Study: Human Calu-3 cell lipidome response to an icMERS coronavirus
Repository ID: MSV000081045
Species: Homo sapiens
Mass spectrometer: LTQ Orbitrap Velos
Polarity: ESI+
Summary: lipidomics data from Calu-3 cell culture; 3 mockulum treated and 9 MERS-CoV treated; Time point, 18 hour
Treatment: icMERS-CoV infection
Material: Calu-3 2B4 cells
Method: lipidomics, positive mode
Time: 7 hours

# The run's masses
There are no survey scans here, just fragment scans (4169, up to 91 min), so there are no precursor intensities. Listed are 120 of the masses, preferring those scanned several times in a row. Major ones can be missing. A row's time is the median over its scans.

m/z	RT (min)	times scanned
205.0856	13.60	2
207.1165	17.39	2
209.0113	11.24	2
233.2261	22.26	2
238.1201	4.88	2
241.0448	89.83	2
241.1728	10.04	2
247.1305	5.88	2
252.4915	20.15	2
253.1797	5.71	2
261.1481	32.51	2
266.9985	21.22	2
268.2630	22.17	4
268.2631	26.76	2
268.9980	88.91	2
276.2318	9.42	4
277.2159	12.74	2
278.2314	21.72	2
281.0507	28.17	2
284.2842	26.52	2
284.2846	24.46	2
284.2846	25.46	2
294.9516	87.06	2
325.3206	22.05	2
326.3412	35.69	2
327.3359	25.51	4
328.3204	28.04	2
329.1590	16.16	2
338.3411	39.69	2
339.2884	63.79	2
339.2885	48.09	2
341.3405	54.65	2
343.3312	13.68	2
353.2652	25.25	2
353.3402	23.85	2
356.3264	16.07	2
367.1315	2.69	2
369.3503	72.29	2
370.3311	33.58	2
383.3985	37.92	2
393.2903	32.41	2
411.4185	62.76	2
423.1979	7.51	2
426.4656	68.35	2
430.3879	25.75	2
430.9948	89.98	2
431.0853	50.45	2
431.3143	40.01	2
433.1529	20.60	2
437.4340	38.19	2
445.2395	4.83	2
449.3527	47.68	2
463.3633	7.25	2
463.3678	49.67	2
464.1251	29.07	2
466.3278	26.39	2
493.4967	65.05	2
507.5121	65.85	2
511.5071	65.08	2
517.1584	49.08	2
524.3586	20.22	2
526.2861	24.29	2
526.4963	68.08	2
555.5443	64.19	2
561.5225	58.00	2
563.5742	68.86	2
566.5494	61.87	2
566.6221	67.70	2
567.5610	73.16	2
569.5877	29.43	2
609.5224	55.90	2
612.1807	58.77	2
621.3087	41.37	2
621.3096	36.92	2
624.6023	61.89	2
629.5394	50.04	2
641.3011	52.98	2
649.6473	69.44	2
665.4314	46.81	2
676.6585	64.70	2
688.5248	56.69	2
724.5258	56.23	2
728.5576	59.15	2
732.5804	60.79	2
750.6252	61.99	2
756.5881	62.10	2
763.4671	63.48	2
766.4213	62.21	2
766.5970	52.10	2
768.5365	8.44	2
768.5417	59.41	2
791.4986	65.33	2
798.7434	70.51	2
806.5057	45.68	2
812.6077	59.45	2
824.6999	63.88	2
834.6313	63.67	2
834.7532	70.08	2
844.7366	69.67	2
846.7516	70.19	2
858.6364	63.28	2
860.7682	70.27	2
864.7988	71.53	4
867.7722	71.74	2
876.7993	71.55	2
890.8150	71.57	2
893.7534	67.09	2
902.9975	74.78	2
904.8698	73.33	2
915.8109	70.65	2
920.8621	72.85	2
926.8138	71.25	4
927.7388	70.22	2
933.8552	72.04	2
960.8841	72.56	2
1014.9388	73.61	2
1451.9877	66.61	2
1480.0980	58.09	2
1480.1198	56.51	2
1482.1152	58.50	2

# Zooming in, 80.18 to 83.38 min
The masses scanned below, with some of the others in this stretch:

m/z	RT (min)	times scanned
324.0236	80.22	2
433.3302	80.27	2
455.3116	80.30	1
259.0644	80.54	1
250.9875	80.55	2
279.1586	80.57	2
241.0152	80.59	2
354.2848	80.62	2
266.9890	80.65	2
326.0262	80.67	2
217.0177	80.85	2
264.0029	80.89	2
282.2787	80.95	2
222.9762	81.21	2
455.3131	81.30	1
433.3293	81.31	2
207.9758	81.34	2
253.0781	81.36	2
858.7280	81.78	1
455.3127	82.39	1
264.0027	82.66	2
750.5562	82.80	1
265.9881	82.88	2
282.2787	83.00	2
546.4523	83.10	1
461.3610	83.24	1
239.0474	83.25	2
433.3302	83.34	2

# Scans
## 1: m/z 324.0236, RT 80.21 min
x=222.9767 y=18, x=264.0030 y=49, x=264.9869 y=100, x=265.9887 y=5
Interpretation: Precursor loses C2H4O2 to 264.0030. Candidate ion formulas, none certain: C8H16KNO8P+, score 0.37.

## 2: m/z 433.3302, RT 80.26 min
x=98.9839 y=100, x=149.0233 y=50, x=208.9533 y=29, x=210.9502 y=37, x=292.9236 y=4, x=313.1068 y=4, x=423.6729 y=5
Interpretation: Best ion formula, uncertain: C27H45O4+. This scan alone may not settle the call. Some main peaks are unassigned, so the spectrum may be mixed.

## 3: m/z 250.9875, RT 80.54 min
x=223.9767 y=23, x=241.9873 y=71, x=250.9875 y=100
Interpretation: Reads as inorganic or metal-containing ion. (p = 0.80)

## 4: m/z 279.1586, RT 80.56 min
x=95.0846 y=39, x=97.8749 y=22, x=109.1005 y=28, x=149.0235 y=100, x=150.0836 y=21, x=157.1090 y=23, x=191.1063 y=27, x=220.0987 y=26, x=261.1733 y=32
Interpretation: Likely formula C16H22O4 ([M+H]+, ion C16H23O4+). (p = 0.86) Likely class: Benzene and substituted derivatives.

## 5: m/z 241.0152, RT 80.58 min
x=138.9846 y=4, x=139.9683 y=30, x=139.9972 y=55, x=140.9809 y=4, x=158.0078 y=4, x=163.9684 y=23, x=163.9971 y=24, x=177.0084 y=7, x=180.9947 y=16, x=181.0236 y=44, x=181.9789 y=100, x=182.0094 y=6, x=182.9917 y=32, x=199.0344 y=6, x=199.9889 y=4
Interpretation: Likely calcium adduct ion: CaC4H13N2O5S+. (p = 0.69)

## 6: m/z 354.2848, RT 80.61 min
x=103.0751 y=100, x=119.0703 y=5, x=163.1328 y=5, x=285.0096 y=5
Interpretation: Best ion formula, uncertain: C17H40NO6+. (p = 0.68).
Chance of each structure for C17H36O6 [M+NH4]+:
- CCCCOCCOCCOCOCCOCCOCCCC (31%)
- something else (69%)

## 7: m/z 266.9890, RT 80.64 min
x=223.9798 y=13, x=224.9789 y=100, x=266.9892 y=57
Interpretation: Reads as inorganic or metal-containing ion. (p = 0.80)

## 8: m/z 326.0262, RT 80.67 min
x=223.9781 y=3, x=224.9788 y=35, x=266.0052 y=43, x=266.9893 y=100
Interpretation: Precursor loses C2H4O2 to 266.0052. Candidate ion formulas, none certain: C12H12N3O4S2+, score 0.49.

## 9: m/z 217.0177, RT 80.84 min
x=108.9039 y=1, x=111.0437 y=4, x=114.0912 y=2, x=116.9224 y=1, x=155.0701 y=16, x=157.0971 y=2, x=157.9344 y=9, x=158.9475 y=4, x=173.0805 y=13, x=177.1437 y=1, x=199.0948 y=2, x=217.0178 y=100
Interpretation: Unassigned.

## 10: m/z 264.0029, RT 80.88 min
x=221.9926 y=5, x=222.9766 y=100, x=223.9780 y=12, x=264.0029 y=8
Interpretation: Reads as inorganic or metal-containing ion. (p = 0.80)

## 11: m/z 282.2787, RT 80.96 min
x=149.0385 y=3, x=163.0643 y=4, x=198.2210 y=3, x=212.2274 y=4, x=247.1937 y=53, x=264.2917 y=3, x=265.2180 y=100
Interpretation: Ion formula C18H36NO+; adduct and structure open. This scan alone may not settle the call. Some main peaks are unassigned, so the spectrum may be mixed.

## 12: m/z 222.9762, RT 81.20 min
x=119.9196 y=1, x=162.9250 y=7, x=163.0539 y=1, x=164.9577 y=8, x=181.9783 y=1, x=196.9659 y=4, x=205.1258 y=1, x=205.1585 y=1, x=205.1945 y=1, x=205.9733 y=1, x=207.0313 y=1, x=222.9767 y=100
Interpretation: Reads as inorganic or metal-containing ion. (p = 0.80)

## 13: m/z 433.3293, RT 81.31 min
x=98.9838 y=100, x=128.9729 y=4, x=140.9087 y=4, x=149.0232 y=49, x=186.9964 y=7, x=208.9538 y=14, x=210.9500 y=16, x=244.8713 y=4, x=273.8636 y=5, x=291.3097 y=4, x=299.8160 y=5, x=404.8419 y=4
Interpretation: Best ion formula, uncertain: C27H45O4+. This scan alone may not settle the call. Some main peaks are unassigned, so the spectrum may be mixed.

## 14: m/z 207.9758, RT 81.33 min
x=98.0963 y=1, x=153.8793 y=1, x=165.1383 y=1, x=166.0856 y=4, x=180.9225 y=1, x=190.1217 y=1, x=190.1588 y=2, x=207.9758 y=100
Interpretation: No annotation.

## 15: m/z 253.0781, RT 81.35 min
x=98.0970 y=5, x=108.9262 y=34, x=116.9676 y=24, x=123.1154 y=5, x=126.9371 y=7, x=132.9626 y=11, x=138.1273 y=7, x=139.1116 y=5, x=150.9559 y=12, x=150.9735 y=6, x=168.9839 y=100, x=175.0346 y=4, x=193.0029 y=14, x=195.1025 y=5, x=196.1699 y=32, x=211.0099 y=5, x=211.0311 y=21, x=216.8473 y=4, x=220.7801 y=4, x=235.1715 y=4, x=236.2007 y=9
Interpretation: Precursor loses C3H6 to 211.0311.

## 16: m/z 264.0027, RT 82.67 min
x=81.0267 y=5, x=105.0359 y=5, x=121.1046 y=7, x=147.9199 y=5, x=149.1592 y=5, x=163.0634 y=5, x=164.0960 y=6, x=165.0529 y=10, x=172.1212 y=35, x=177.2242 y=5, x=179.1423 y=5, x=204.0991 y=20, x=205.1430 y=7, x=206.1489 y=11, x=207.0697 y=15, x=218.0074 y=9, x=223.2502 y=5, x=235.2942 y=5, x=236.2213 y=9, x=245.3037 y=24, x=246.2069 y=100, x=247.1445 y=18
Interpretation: Reads as inorganic or metal-containing ion. This scan alone may not settle the call. (p = 0.78)

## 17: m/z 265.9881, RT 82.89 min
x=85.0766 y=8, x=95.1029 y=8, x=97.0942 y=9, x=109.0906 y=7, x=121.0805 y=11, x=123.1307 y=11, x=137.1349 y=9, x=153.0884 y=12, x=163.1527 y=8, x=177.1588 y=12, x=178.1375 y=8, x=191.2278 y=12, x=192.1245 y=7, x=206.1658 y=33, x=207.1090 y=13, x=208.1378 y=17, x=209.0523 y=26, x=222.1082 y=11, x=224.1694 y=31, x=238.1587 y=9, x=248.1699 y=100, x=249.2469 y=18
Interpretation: Reads as inorganic or metal-containing ion. This scan alone may not settle the call. (p = 0.78)

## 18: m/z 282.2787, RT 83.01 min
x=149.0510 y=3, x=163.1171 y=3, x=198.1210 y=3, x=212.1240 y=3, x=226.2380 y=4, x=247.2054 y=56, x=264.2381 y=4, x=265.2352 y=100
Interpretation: Best ion formula, uncertain: C18H36NO+. Some main peaks are unassigned, so the spectrum may be mixed.

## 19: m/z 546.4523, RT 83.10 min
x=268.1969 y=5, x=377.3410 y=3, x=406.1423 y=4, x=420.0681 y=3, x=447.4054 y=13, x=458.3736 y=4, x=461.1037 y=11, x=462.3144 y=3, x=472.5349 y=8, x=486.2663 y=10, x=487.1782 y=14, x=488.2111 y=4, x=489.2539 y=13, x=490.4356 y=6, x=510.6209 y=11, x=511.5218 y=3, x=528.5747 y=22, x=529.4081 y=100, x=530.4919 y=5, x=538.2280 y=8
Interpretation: Best ion formula, uncertain: C34H60NO4+. This scan alone may not settle the call.

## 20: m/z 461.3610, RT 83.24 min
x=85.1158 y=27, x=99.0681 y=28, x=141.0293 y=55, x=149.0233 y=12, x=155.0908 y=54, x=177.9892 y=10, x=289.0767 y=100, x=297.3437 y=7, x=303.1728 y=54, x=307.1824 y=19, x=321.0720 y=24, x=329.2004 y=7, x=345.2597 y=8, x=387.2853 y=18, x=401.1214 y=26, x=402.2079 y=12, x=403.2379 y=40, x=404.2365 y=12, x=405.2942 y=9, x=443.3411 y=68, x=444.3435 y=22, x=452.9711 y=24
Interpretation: Best ion formula, uncertain: C29H49O4+. This scan alone may not settle the call. Some main peaks are unassigned, so the spectrum may be mixed.

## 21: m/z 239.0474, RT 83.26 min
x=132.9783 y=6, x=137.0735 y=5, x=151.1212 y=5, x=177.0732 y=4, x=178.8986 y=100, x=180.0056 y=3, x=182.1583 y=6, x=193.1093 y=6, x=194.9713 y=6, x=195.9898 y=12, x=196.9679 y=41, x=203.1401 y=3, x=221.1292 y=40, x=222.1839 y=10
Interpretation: Reads as inorganic or metal-containing ion. This scan alone may not settle the call. (p = 0.78)

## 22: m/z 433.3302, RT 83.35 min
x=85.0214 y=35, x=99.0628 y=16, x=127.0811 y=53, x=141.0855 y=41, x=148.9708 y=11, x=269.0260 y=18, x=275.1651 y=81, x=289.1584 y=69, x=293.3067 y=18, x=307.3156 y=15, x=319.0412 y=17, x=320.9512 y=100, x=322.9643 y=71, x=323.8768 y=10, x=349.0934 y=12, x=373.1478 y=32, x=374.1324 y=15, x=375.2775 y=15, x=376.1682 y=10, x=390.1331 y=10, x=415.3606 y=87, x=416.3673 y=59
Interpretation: Best ion formula, uncertain: C27H45O4+. Some main peaks are unassigned, so the spectrum may be mixed.

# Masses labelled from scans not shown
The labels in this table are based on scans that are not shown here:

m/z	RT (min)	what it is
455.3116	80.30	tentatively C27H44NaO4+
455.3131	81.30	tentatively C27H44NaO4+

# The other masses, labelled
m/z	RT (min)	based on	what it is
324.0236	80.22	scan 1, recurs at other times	unlabelled (perhaps background, or a peak's tail)
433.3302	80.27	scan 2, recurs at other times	tentatively C27H45O4+ (the spectrum may be mixed) (perhaps background, or a peak's tail)
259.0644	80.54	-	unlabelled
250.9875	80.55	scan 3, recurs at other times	probably an inorganic or metal-containing ion (perhaps background, or a peak's tail)
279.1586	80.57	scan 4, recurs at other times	probably C16H22O4 [M+H]+ (perhaps background, or a peak's tail)
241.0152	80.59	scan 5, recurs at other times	probably a calcium adduct ion (perhaps background, or a peak's tail)
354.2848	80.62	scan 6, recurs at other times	tentatively C17H40NO6+ (perhaps background, or a peak's tail)
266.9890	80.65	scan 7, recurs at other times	probably an inorganic or metal-containing ion (perhaps background, or a peak's tail)
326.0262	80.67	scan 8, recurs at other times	unlabelled (perhaps background, or a peak's tail)
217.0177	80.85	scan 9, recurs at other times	unlabelled (perhaps background, or a peak's tail)
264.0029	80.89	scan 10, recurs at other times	probably an inorganic or metal-containing ion (perhaps background, or a peak's tail)
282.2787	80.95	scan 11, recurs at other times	probably C18H36NO+ (the spectrum may be mixed) (perhaps background, or a peak's tail)
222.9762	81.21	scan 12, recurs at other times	probably an inorganic or metal-containing ion (perhaps background, or a peak's tail)
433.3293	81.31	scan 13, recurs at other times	tentatively C27H45O4+ (the spectrum may be mixed) (perhaps background, or a peak's tail)
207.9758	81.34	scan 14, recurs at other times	unlabelled (perhaps background, or a peak's tail)
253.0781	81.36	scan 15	unlabelled
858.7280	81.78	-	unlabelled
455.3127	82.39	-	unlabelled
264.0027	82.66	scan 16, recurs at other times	probably an inorganic or metal-containing ion (perhaps background, or a peak's tail)
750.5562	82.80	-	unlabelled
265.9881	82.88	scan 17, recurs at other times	probably an inorganic or metal-containing ion (perhaps background, or a peak's tail)
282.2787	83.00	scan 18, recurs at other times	tentatively C18H36NO+ (the spectrum may be mixed) (perhaps background, or a peak's tail)
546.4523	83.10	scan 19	tentatively C34H60NO4+
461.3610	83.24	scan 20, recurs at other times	tentatively C29H49O4+ (the spectrum may be mixed) (perhaps background, or a peak's tail)
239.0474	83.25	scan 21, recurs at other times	probably an inorganic or metal-containing ion (perhaps background, or a peak's tail)
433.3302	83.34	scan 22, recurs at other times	tentatively C27H45O4+ (the spectrum may be mixed) (perhaps background, or a peak's tail)